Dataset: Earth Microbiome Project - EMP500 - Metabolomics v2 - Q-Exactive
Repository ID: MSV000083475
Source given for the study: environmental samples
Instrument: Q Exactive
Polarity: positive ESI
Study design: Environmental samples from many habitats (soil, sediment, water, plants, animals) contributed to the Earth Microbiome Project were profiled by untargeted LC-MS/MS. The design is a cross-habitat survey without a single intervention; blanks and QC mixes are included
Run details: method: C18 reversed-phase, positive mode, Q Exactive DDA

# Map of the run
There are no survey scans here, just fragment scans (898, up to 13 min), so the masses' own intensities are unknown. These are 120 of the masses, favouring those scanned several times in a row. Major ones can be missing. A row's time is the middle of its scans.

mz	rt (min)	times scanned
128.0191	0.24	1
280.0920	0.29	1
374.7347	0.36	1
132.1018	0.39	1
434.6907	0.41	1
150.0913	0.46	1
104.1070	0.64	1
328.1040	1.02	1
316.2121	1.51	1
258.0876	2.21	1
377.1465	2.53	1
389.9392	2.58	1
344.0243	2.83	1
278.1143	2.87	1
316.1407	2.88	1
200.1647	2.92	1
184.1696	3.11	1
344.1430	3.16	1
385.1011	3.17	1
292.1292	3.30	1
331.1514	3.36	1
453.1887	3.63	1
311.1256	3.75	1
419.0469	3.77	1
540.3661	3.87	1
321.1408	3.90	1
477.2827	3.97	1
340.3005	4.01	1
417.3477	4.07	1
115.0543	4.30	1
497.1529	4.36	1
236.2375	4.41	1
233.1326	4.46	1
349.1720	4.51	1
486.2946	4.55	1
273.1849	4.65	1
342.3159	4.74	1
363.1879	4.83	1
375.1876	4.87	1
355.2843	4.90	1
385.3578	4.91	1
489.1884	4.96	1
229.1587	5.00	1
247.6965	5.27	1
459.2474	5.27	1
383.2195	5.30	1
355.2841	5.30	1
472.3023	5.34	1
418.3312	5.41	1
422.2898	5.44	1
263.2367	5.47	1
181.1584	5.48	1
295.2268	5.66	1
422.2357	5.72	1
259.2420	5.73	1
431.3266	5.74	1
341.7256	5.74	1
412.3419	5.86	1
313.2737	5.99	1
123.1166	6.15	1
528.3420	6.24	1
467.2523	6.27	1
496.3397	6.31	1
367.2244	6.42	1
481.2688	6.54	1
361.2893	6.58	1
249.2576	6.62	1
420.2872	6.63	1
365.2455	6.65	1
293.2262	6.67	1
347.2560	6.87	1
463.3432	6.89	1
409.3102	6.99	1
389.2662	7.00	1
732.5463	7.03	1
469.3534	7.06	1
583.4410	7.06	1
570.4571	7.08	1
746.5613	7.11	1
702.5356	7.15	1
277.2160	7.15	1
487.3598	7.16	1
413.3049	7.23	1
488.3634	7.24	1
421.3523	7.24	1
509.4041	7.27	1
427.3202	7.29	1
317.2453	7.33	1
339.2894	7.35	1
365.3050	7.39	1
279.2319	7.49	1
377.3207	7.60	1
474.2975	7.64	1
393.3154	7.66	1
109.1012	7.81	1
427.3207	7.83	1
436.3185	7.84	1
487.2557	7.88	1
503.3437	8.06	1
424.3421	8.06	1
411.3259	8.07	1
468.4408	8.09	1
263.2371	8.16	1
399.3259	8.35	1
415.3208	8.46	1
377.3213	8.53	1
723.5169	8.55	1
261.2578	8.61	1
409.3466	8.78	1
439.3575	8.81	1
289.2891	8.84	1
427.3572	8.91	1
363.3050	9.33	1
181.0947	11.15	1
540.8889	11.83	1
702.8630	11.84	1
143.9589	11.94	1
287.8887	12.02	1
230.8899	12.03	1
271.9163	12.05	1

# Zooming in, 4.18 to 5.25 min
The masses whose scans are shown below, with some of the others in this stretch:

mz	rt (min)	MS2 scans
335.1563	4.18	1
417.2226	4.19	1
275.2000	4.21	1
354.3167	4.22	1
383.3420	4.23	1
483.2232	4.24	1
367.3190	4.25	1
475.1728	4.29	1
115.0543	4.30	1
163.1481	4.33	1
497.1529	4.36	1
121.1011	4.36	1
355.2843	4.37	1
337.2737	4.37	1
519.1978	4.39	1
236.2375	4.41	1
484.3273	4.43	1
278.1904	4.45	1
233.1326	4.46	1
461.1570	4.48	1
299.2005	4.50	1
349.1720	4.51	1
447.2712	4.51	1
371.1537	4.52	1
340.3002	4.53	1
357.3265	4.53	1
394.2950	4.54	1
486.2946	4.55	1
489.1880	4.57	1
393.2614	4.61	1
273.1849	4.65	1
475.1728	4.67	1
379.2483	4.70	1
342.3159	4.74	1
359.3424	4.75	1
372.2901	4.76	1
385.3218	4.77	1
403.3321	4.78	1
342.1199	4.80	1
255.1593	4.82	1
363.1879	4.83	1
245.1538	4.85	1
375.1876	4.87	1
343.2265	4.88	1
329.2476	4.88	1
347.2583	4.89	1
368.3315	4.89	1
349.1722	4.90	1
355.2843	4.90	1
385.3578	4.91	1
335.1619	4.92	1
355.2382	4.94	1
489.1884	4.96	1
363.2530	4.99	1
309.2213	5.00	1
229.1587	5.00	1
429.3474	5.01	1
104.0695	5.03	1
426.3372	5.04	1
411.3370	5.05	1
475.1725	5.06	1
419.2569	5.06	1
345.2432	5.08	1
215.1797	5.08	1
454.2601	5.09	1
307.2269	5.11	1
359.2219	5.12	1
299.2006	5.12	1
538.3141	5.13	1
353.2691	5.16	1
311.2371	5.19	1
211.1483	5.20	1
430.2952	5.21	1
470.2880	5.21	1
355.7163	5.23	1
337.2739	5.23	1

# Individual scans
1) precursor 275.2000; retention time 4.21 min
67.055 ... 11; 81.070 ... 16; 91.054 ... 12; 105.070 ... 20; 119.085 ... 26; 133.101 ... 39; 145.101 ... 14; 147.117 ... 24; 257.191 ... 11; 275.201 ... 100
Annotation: Composition C18H27O2+; not identified further. Estimated probability 1.00. Likely class: Fatty Acyls.
Peaks:
  67.055 C5H7+
  81.070 C6H9+ (loss of C12H18O2)
  91.054 C7H7+ (loss of C11H20O2)
  105.070 C8H9+ (loss of C10H18O2)
  119.085 C9H11+ (loss of C9H16O2)
  133.101 C10H13+ (loss of C8H14O2)
  145.101 C11H13+ (loss of C7H14O2)
  147.117 C11H15+ (loss of C7H12O2)
  275.201 precursor

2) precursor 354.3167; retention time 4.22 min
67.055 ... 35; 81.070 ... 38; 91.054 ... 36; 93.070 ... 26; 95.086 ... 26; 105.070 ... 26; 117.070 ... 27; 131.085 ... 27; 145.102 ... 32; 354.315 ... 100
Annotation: Formula candidates: C25H40N+ 0.63. If right, neutral C25H39N, [M+H]+. If C25H40N+: peaks explained: 145.102 C11H13+, 131.085 C10H11+, 117.070 C9H9+, 105.070 C8H9+, 95.086 C7H11+, 93.070 C7H9+, 91.054 C7H7+, 81.070 C6H9+, 67.055 C5H7+.

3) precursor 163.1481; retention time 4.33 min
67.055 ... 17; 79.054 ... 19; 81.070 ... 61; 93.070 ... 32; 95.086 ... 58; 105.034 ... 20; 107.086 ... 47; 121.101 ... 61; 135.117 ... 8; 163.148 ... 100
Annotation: Composition C12H19+; not identified further. Estimated probability 0.99.
Peaks:
  67.055 C5H7+ (loss of C7H12)
  79.054 C6H7+ (loss of C6H12)
  81.070 C6H9+ (loss of C6H10)
  93.070 C7H9+ (loss of C5H10)
  95.086 C7H11+ (loss of C5H8)
  107.086 C8H11+ (loss of C4H8)
  135.117 C10H15+ (loss of C2H4)
  163.148 precursor

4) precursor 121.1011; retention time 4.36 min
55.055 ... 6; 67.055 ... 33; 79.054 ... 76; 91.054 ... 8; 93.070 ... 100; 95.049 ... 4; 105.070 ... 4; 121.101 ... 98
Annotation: Composition C9H13+; not identified further. Estimated probability 1.00.
Peaks:
  55.055 C4H7+ (loss of C5H6)
  67.055 C5H7+ (loss of C4H6)
  79.054 C6H7+ (loss of C3H6)
  91.054 C7H7+ (loss of C2H6)
  93.070 C7H9+ (loss of C2H4)
  105.070 C8H9+ (loss of CH4)

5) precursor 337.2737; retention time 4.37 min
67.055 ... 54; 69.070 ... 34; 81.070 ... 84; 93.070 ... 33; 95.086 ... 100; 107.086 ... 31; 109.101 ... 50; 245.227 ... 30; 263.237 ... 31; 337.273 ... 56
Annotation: Composition C21H37O3+; not identified further. Estimated probability 1.00.
Peaks:
  67.055 C5H7+
  69.070 C5H9+
  81.070 C6H9+
  93.070 C7H9+
  95.086 C7H11+
  107.086 C8H11+
  109.101 C8H13+
  245.227 C18H29+ (loss of C3H8O3)
  263.237 C18H31O+ (loss of C3H6O2)
  337.273 precursor

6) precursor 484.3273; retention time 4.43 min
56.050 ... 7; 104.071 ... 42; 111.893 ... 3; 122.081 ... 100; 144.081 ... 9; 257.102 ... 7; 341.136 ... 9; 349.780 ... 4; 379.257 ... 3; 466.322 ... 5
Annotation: Formula candidates: C26H46NO7+ 0.69. If C26H46NO7+: assigned product ions: 257.102 C12H17O6+, 144.081 C10H10N+, 122.081 C4H12NO3+, 104.071 C4H10NO2+, 56.050 C3H6N+.

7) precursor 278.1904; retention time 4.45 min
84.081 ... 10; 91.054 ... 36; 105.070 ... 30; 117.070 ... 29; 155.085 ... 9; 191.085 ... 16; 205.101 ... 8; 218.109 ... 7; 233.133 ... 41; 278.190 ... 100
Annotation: [M+H]+, C20H23N, CN(C)CCC=C1c2ccccc2CCc2ccccc21, Amitriptyline [level 2]. (Dibenzocycloheptenes).
Peaks:
  84.081 C5H10N+ (loss of C15H14)
  91.054 C7H7+ benzyl/tropylium
  105.070 C8H9+ (loss of C12H15N)
  117.070 C9H9+ (loss of C11H15N)
  155.085 C12H11+ (loss of C8H13N)
  191.085 C15H11+ (loss of C5H13N)
  205.101 C16H13+ (loss of C4H11N)
  218.109 C17H14+•
  233.133 C18H17+ (loss of C2H7N)
  278.190 precursor

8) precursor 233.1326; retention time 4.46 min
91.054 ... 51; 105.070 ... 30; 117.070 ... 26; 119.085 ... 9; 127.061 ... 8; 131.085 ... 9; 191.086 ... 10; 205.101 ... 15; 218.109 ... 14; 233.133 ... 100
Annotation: Composition C18H17+; not identified further. Estimated probability 1.00.
Peaks:
  91.054 C7H7+ (loss of C11H10)
  105.070 C8H9+ (loss of C10H8)
  117.070 C9H9+ (loss of C9H8)
  119.085 C9H11+ (loss of C9H6)
  131.085 C10H11+ (loss of C8H6)
  191.086 C15H11+ (loss of C3H6)
  205.101 C16H13+ (loss of C2H4)
  218.109 C17H14+•
  233.133 precursor

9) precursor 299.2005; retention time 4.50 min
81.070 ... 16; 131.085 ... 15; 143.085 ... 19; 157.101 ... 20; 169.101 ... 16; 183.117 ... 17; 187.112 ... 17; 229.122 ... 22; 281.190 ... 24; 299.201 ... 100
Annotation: Composition C20H27O2+; not identified further. Estimated probability 1.00.
Peaks:
  81.070 C6H9+
  131.085 C10H11+ (loss of C10H16O2)
  143.085 C11H11+ (loss of C9H16O2)
  157.101 C12H13+ (loss of C8H14O2)
  169.101 C13H13+ (loss of C7H14O2)
  183.117 C14H15+ (loss of C6H12O2)
  187.112 C13H15O+ (loss of C7H12O)
  229.122 C15H17O2+ (loss of C5H10)
  281.190 C20H25O+ (loss of H2O)
  299.201 precursor

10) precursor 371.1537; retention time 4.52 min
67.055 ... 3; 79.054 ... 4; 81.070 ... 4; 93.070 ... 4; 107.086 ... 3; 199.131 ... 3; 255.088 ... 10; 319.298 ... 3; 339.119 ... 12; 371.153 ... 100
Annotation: Low-mass fragments fit 107.086 C8H11+, 93.070 C7H9+, 81.070 C6H9+, 79.054 C6H7+, 67.055 C5H7+.

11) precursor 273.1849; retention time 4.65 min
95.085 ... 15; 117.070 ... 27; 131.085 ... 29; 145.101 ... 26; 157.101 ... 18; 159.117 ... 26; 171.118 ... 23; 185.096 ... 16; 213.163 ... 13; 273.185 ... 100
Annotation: Composition C18H25O2+; not identified further. Estimated probability 1.00.
Peaks:
  95.085 C7H11+ (loss of C11H14O2)
  117.070 C9H9+ (loss of C9H16O2)
  131.085 C10H11+ (loss of C8H14O2)
  145.101 C11H13+ (loss of C7H12O2)
  157.101 C12H13+ (loss of C6H12O2)
  159.117 C12H15+ (loss of C6H10O2)
  185.096 C13H13O+ (loss of C5H12O)
  213.163 C16H21+ (loss of C2H4O2)
  273.185 precursor

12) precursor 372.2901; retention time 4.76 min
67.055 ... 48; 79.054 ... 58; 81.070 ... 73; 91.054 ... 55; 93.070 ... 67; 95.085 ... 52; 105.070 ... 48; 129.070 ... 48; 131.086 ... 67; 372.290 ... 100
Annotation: Composition C24H38NO2+; not identified further. Estimated probability 1.00.
Peaks:
  67.055 C5H7+
  79.054 C6H7+
  81.070 C6H9+
  91.054 C7H7+
  93.070 C7H9+
  95.085 C7H11+
  105.070 C8H9+
  129.070 C10H9+
  131.086 C10H11+
  372.290 precursor

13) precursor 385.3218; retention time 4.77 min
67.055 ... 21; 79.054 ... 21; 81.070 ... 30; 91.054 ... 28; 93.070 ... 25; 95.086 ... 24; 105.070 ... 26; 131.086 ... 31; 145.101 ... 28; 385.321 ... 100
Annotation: Formula candidates: C25H41N2O+ 0.64. If right, neutral C25H40N2O, [M+H]+. If C25H41N2O+: fragment formulas: 145.101 C11H13+, 131.086 C10H11+, 105.070 C8H9+, 95.086 C7H11+, 93.070 C7H9+, 91.054 C7H7+, 81.070 C6H9+, 79.054 C6H7+, 67.055 C5H7+.

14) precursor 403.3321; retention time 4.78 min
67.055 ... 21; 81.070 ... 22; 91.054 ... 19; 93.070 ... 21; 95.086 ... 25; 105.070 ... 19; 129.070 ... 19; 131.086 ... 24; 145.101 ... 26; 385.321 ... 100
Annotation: C25H43N2O2+ fits the precursor's mass; [M+H]+ of C25H42N2O2. Structure not assigned.
Peaks:
  67.055 C5H7+
  81.070 C6H9+
  91.054 C7H7+
  93.070 C7H9+
  95.086 C7H11+
  105.070 C8H9+
  129.070 C10H9+
  131.086 C10H11+
  145.101 C11H13+
  385.321 C25H41N2O+ (loss of H2O)

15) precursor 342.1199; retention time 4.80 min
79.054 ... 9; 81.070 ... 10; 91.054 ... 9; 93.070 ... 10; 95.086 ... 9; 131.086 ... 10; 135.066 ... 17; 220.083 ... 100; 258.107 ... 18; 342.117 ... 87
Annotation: Formula candidates: C16H16N5O4+ 0.62. If right, neutral C16H15N5O4, [M+H]+. If C16H16N5O4+: assigned product ions: 220.083 C9H10N5O2+, 135.066 C6H7N4+, 131.086 C10H11+, 95.086 C7H11+, 93.070 C7H9+, 91.054 C7H7+, 81.070 C6H9+, 79.054 C6H7+.

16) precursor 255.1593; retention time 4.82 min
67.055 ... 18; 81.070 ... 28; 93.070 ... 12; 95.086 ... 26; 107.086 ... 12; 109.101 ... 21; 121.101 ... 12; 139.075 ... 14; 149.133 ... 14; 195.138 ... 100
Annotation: Composition C14H23O4+; not identified further. Estimated probability 0.96.
Peaks:
  67.055 C5H7+ (loss of C9H16O4)
  81.070 C6H9+ (loss of C8H14O4)
  93.070 C7H9+ (loss of C7H14O4)
  95.086 C7H11+ (loss of C7H12O4)
  107.086 C8H11+ (loss of C6H12O4)
  109.101 C8H13+ (loss of C6H10O4)
  139.075 C8H11O2+ (loss of C6H12O2)
  149.133 C11H17+ (loss of C3H6O4)
  195.138 C12H19O2+ (loss of C2H4O2)

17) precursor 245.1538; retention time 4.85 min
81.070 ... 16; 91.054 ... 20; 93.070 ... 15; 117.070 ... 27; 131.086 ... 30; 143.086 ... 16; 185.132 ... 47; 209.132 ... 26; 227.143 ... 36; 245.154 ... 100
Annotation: Composition C16H21O2+; not identified further. Estimated probability 1.00.
Peaks:
  81.070 C6H9+ (loss of C10H12O2)
  91.054 C7H7+ (loss of C9H14O2)
  93.070 C7H9+ (loss of C9H12O2)
  117.070 C9H9+ (loss of C7H12O2)
  131.086 C10H11+ (loss of C6H10O2)
  143.086 C11H11+ (loss of C5H10O2)
  185.132 C14H17+ (loss of C2H4O2)
  209.132 C16H17+ (loss of 2 H2O)
  227.143 C16H19O+ (loss of H2O)
  245.154 precursor

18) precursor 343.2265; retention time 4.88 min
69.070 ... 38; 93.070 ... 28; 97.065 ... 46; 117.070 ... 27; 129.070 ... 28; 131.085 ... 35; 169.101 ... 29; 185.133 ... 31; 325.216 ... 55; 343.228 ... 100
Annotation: Composition C22H31O3+; not identified further. Estimated probability 1.00.
Candidates for C22H32O4 [M+H-H2O]+, with the chance of each:
  Iloprost, CC#CCC(C)C(O)C=CC1C(O)CC2CC(=CCCCC(=O)O)CC21: 0.20
  none of these: 0.80
Peaks:
  69.070 C5H9+
  93.070 C7H9+
  97.065 C6H9O+
  117.070 C9H9+
  129.070 C10H9+
  131.085 C10H11+
  169.101 C13H13+ (loss of C9H18O3)
  185.133 C14H17+ (loss of C8H14O3)
  325.216 C22H29O2+ (loss of H2O)
  343.228 precursor

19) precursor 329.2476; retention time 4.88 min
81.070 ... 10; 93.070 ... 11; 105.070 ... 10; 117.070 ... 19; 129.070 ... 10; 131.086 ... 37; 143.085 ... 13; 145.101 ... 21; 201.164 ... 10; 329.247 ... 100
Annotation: Composition C22H33O2+; not identified further. Estimated probability 1.00.
Peaks:
  81.070 C6H9+
  93.070 C7H9+
  105.070 C8H9+
  117.070 C9H9+
  129.070 C10H9+
  131.086 C10H11+ (loss of C12H22O2)
  143.085 C11H11+ (loss of C11H22O2)
  145.101 C11H13+ (loss of C11H20O2)
  201.164 C15H21+ (loss of C7H12O2)
  329.247 precursor

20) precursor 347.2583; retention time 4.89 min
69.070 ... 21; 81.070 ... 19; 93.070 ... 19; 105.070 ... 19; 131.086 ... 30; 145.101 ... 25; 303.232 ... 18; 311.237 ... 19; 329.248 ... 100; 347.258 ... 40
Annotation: Composition C22H35O3+; not identified further. Estimated probability 1.00.
Candidates for C22H36O4 [M+H-H2O]+, with the chance of each:
  Ciprostene (calcium salt), CCCCCC(O)C=CC1C(O)CC2(C)CC(=CCCCC(=O)O)CC12: 0.11
  CCCCCC(O)C=CC1C(O)CC2CC(C(C)CCCC(=O)O)=CC21: 0.08
  none of these: 0.81
Peaks:
  69.070 C5H9+
  81.070 C6H9+
  93.070 C7H9+
  105.070 C8H9+
  131.086 C10H11+
  145.101 C11H13+
  303.232 C20H31O2+ (loss of C2H4O)
  311.237 C22H31O+ (loss of 2 H2O)
  329.248 C22H33O2+ (loss of H2O)
  347.258 precursor

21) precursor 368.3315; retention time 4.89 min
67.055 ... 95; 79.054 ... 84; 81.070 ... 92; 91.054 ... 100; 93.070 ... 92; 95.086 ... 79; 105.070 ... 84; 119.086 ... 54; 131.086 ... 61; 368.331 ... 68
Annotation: Tentative composition C26H42N+. Estimated probability 0.68.
Peaks:
  67.055 C5H7+
  79.054 C6H7+
  81.070 C6H9+
  91.054 C7H7+
  93.070 C7H9+
  95.086 C7H11+
  105.070 C8H9+
  119.086 C9H11+
  131.086 C10H11+
  368.331 precursor

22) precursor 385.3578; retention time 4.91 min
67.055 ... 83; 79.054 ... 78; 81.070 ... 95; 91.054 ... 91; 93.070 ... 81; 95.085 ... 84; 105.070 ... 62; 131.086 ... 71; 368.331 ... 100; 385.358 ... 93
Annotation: Likely formula C26H44N2 ([M+H]+, ion C26H45N2+). Estimated probability 0.82.
Peaks:
  67.055 C5H7+
  79.054 C6H7+
  81.070 C6H9+
  91.054 C7H7+
  93.070 C7H9+
  95.085 C7H11+
  105.070 C8H9+
  131.086 C10H11+
  368.331 C26H42N+ (loss of NH3)
  385.358 precursor

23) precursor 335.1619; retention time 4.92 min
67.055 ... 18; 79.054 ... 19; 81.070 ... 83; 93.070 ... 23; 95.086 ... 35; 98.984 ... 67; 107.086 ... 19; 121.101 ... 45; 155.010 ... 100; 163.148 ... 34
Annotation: Composition C20H24NaO3+; not identified further. Another ion of the same compound would help confirm this. Estimated probability 0.97.
Peaks:
  67.055 C5H7+
  79.054 C6H7+
  81.070 C6H9+
  93.070 C7H9+
  95.086 C7H11+
  107.086 C8H11+
  163.148 C12H19+ (loss of C8H5NaO3)

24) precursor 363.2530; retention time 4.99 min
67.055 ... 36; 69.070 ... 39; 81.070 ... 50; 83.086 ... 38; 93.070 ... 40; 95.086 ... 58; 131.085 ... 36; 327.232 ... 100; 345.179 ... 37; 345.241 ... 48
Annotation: Composition C22H35O4+; not identified further. Estimated probability 1.00.
Peaks:
  67.055 C5H7+
  69.070 C5H9+
  81.070 C6H9+
  83.086 C6H11+
  93.070 C7H9+
  95.086 C7H11+
  131.085 C10H11+
  327.232 C22H31O2+ (loss of 2 H2O)

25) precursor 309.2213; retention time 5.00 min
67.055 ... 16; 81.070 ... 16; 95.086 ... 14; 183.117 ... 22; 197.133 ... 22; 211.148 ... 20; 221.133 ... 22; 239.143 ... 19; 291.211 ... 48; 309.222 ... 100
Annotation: Composition C22H29O+; not identified further. Estimated probability 0.92.
Peaks:
  67.055 C5H7+
  81.070 C6H9+
  95.086 C7H11+
  183.117 C14H15+ (loss of C8H14O)
  197.133 C15H17+ (loss of C7H12O)
  211.148 C16H19+ (loss of C6H10O)
  221.133 C17H17+ (loss of C5H12O)
  239.143 C17H19O+ (loss of C5H10)
  291.211 C22H27+ (loss of H2O)
  309.222 precursor

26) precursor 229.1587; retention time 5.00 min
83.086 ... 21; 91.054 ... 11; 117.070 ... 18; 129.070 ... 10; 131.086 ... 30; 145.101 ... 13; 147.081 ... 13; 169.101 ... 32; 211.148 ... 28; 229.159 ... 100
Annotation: Composition C16H21O+; not identified further. Estimated probability 1.00.
Peaks:
  83.086 C6H11+ (loss of C10H10O)
  91.054 C7H7+ (loss of C9H14O)
  117.070 C9H9+ (loss of C7H12O)
  129.070 C10H9+ (loss of C6H12O)
  131.086 C10H11+ (loss of C6H10O)
  145.101 C11H13+ (loss of C5H8O)
  147.081 C10H11O+ (loss of C6H10)
  169.101 C13H13+ (loss of C3H8O)
  211.148 C16H19+ (loss of H2O)
  229.159 precursor

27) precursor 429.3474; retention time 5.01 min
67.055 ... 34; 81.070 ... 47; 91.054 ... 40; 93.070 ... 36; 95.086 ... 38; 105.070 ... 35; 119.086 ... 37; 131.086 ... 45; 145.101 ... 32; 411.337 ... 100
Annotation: C27H45N2O2+ fits the precursor's mass; [M+H]+ of C27H44N2O2. Structure not assigned.
Peaks:
  67.055 C5H7+
  81.070 C6H9+
  91.054 C7H7+
  93.070 C7H9+
  95.086 C7H11+
  105.070 C8H9+
  119.086 C9H11+
  131.086 C10H11+
  145.101 C11H13+
  411.337 C27H43N2O+ (loss of H2O)

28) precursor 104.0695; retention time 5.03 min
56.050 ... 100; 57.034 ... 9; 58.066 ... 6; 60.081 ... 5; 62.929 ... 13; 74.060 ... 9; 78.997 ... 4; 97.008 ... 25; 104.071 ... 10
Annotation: Low-mass fragments fit 74.060 C3H8NO+, 58.066 C3H8N+, 57.034 C3H5O+, 56.050 C3H6N+.

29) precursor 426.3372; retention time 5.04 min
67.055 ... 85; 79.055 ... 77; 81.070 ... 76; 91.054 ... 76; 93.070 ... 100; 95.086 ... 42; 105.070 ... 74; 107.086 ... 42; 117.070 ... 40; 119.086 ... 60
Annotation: Tentative composition C28H44NO2+. Estimated probability 0.76.
Peaks:
  67.055 C5H7+
  79.055 C6H7+
  81.070 C6H9+
  91.054 C7H7+
  93.070 C7H9+
  95.086 C7H11+
  105.070 C8H9+
  107.086 C8H11+
  117.070 C9H9+
  119.086 C9H11+

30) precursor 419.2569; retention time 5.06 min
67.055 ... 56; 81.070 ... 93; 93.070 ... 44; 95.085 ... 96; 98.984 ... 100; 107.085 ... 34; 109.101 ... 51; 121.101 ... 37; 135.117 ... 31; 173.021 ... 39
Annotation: Low-mass fragments fit 135.117 C10H15+, 109.101 C8H13+, 107.085 C8H11+, 95.085 C7H11+, 93.070 C7H9+, 81.070 C6H9+, 67.055 C5H7+. Formula candidates: C21H40O6P+ 0.16.

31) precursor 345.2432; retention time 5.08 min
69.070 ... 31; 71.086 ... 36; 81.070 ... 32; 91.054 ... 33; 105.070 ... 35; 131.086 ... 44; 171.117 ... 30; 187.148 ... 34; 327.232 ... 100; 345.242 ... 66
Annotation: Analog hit: FA 20:5;O | [M+H-H2O]+ | delta +44.0262 | +C2H4O. Ion formula C22H33O3+. The formula is firmer than the structure.
Peaks:
  69.070 C5H9+
  81.070 C6H9+
  91.054 C7H7+
  105.070 C8H9+
  131.086 C10H11+
  171.117 C13H15+ (loss of C9H18O3)
  187.148 C14H19+ (loss of C8H14O3)
  327.232 C22H31O2+ (loss of H2O)
  345.242 precursor

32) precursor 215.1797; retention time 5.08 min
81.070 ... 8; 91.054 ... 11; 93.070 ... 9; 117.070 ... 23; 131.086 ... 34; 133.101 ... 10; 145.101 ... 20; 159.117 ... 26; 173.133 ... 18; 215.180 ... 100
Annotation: Composition C16H23+; not identified further. Estimated probability 1.00.
Peaks:
  81.070 C6H9+ (loss of C10H14)
  91.054 C7H7+ (loss of C9H16)
  93.070 C7H9+ (loss of C9H14)
  117.070 C9H9+ (loss of C7H14)
  131.086 C10H11+ (loss of C6H12)
  133.101 C10H13+ (loss of C6H10)
  145.101 C11H13+ (loss of C5H10)
  159.117 C12H15+ (loss of C4H8)
  173.133 C13H17+ (loss of C3H6)
  215.180 precursor

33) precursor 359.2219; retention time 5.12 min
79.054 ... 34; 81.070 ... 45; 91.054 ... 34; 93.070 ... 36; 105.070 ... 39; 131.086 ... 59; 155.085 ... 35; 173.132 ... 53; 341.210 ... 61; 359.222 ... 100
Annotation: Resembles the [M+H-H2O]+ spectrum of FA 20:5;O (m/z 301.2162); the precursor differs by +C2H2O2. That gives C22H31O4+. The link is tentative.
Peaks:
  79.054 C6H7+
  81.070 C6H9+
  91.054 C7H7+
  93.070 C7H9+
  105.070 C8H9+
  131.086 C10H11+
  155.085 C12H11+
  173.132 C13H17+ (loss of C9H14O4)
  341.210 C22H29O3+ (loss of H2O)
  359.222 precursor

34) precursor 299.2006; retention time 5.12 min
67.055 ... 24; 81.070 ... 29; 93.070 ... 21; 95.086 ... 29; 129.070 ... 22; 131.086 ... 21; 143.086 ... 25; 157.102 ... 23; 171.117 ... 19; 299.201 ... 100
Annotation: Composition C20H27O2+; not identified further. Estimated probability 1.00.
Peaks:
  67.055 C5H7+
  81.070 C6H9+
  93.070 C7H9+
  95.086 C7H11+
  129.070 C10H9+ (loss of C10H18O2)
  131.086 C10H11+ (loss of C10H16O2)
  143.086 C11H11+ (loss of C9H16O2)
  157.102 C12H13+ (loss of C8H14O2)
  171.117 C13H15+ (loss of C7H12O2)
  299.201 precursor

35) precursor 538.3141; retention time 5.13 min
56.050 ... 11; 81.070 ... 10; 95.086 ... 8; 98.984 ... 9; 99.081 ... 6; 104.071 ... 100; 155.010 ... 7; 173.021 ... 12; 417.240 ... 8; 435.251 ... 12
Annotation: Formula candidates: C25H49NO9P+ 0.66. If right, neutral C25H48NO9P, [M+H]+. If C25H49NO9P+: peaks explained: 435.251 C21H40O7P+, 417.240 C21H38O6P+, 173.021 C3H10O6P+, 155.010 C3H8O5P+, 104.071 C4H10NO2+, 99.081 C6H11O+, 98.984 H4O4P+, 95.086 C7H11+, 81.070 C6H9+, 56.050 C3H6N+.

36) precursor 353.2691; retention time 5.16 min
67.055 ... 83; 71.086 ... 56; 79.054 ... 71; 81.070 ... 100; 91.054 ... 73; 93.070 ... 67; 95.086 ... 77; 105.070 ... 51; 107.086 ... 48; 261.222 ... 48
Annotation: Likely formula C21H36O4 ([M+H]+, ion C21H37O4+). Estimated probability 0.75.
Peaks:
  67.055 C5H7+
  71.086 C5H11+
  79.054 C6H7+
  81.070 C6H9+
  91.054 C7H7+
  93.070 C7H9+
  95.086 C7H11+
  105.070 C8H9+
  107.086 C8H11+
  261.222 C18H29O+ (loss of C3H8O3)

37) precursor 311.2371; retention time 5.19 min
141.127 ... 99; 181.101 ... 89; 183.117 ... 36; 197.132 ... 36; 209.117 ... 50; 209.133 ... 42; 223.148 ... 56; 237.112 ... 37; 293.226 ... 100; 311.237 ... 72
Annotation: Composition C22H31O+; not identified further. Estimated probability 0.98.
Peaks:
  141.127 C9H17O+ (loss of C13H14)
  181.101 C14H13+ (loss of C8H18O)
  183.117 C14H15+ (loss of C8H16O)
  197.132 C15H17+ (loss of C7H14O)
  209.133 C16H17+ (loss of C6H14O)
  223.148 C17H19+ (loss of C5H12O)
  293.226 C22H29+ (loss of H2O)
  311.237 precursor

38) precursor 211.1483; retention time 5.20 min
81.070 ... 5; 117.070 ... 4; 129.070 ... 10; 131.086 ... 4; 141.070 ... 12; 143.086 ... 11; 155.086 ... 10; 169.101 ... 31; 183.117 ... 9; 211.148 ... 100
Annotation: Composition C16H19+; not identified further. Estimated probability 0.99.
Peaks:
  81.070 C6H9+ (loss of C10H10)
  117.070 C9H9+ (loss of C7H10)
  129.070 C10H9+ (loss of C6H10)
  131.086 C10H11+ (loss of C6H8)
  141.070 C11H9+ (loss of C5H10)
  143.086 C11H11+ (loss of C5H8)
  155.086 C12H11+ (loss of C4H8)
  169.101 C13H13+ (loss of C3H6)
  183.117 C14H15+ (loss of C2H4)
  211.148 precursor

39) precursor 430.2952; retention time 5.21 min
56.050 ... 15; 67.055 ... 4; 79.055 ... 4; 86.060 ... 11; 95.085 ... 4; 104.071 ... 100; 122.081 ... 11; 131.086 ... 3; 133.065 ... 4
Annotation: Tentative composition C26H40NO4+. Estimated probability 0.80.
Peaks:
  56.050 C3H6N+
  86.060 C4H8NO+
  95.085 C7H11+
  104.071 C4H10NO2+
  122.081 C4H12NO3+
  133.065 C9H9O+

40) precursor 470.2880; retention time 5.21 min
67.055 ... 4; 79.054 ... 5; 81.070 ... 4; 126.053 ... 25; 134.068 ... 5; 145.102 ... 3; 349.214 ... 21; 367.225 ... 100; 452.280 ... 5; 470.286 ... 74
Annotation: Tentative composition C26H41NNaO5+. Estimated probability 0.63.
Peaks:
  67.055 C5H7+
  79.054 C6H7+
  81.070 C6H9+
  126.053 C4H9NNaO2+
  349.214 C22H30NaO2+ (loss of C4H11NO3)
  367.225 C22H32NaO3+ (loss of C4H9NO2)
  470.286 precursor

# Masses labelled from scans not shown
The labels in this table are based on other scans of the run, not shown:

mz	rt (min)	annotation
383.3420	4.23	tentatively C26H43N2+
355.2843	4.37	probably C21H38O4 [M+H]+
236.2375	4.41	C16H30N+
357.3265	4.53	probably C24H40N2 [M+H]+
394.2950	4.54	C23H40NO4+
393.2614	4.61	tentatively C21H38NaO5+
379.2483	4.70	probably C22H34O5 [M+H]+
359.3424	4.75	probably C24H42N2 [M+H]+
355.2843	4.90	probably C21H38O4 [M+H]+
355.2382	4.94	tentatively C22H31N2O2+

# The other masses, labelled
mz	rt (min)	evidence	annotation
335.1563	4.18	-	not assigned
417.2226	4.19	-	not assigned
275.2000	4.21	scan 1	C18H27O2+
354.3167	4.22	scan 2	not assigned
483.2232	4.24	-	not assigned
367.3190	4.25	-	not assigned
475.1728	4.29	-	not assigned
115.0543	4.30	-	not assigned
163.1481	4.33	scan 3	C12H19+
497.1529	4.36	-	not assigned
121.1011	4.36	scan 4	C9H13+
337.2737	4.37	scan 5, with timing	probably [M+H-H2O]+ of the molecule that gives 355.2843 (C21H38O4)
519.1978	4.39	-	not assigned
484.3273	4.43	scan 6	not assigned
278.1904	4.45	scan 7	putatively Amitriptyline, C20H23N [M+H]+
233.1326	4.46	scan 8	C18H17+
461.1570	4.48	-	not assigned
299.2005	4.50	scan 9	C20H27O2+
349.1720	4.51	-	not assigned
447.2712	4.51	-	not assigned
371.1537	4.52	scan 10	not assigned
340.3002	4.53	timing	probably [M+H-NH3]+ of the molecule that gives 357.3265 (C24H40N2)
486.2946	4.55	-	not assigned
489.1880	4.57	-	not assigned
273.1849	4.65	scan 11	C18H25O2+
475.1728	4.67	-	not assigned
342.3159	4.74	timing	probably [M+H-NH3]+ of the molecule that gives 359.3424 (C24H42N2)
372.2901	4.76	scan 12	C24H38NO2+
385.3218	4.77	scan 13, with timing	probably [M+H-H2O]+ of the molecule that gives 403.3321 (C25H42N2O2)
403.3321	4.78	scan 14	probably C25H42N2O2 [M+H]+
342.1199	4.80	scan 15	not assigned
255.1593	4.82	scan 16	C14H23O4+
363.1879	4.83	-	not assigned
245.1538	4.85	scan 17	C16H21O2+
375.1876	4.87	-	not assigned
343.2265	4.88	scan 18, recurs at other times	C22H31O3+ (perhaps background, or a peak's tail)
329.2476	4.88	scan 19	C22H33O2+
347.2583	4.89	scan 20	C22H35O3+
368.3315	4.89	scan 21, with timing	probably [M+H-NH3]+ of the molecule that gives 385.3578 (C26H44N2)
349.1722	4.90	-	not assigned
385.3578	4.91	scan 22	probably C26H44N2 [M+H]+
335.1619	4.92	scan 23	probably C20H24NaO3+
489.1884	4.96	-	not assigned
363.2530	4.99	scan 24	C22H35O4+
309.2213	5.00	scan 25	C22H29O+
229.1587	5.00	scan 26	C16H21O+
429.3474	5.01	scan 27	probably C27H44N2O2 [M+H]+
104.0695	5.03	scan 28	not assigned
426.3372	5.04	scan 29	tentatively C28H44NO2+
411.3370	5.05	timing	probably [M+H-H2O]+ of the molecule that gives 429.3474 (C27H44N2O2)
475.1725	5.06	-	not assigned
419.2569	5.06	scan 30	not assigned
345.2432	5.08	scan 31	C22H33O3+
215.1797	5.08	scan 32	C16H23+
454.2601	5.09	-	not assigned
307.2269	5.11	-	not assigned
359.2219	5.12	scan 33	C22H31O4+
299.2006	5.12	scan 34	C20H27O2+
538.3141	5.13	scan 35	not assigned
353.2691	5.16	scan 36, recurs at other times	probably C21H36O4 [M+H]+ (perhaps background, or a peak's tail)
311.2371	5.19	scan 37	C22H31O+
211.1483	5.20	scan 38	C16H19+
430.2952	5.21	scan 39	tentatively C26H40NO4+
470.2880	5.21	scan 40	tentatively C26H41NNaO5+
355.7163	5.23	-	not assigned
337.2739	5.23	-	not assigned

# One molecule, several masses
- At 4.37 min, 2 masses probably come from one molecule, C21H38O4: 355.2843 [M+H]+ and 337.2737 [M+H-H2O]+.
- At 4.53 min, 2 masses probably come from one molecule, C24H40N2: 357.3265 [M+H]+ and 340.3002 [M+H-NH3]+.
- At 4.75 min, 2 masses probably come from one molecule, C24H42N2: 359.3424 [M+H]+ and 342.3159 [M+H-NH3]+.
- At 4.78 min, 2 masses probably come from one molecule, C25H42N2O2: 403.3321 [M+H]+ and 385.3218 [M+H-H2O]+.
- At 4.91 min, 2 masses probably come from one molecule, C26H44N2: 385.3578 [M+H]+ and 368.3315 [M+H-NH3]+.
- At 5.01 min, 2 masses probably come from one molecule, C27H44N2O2: 429.3474 [M+H]+ and 411.3370 [M+H-H2O]+.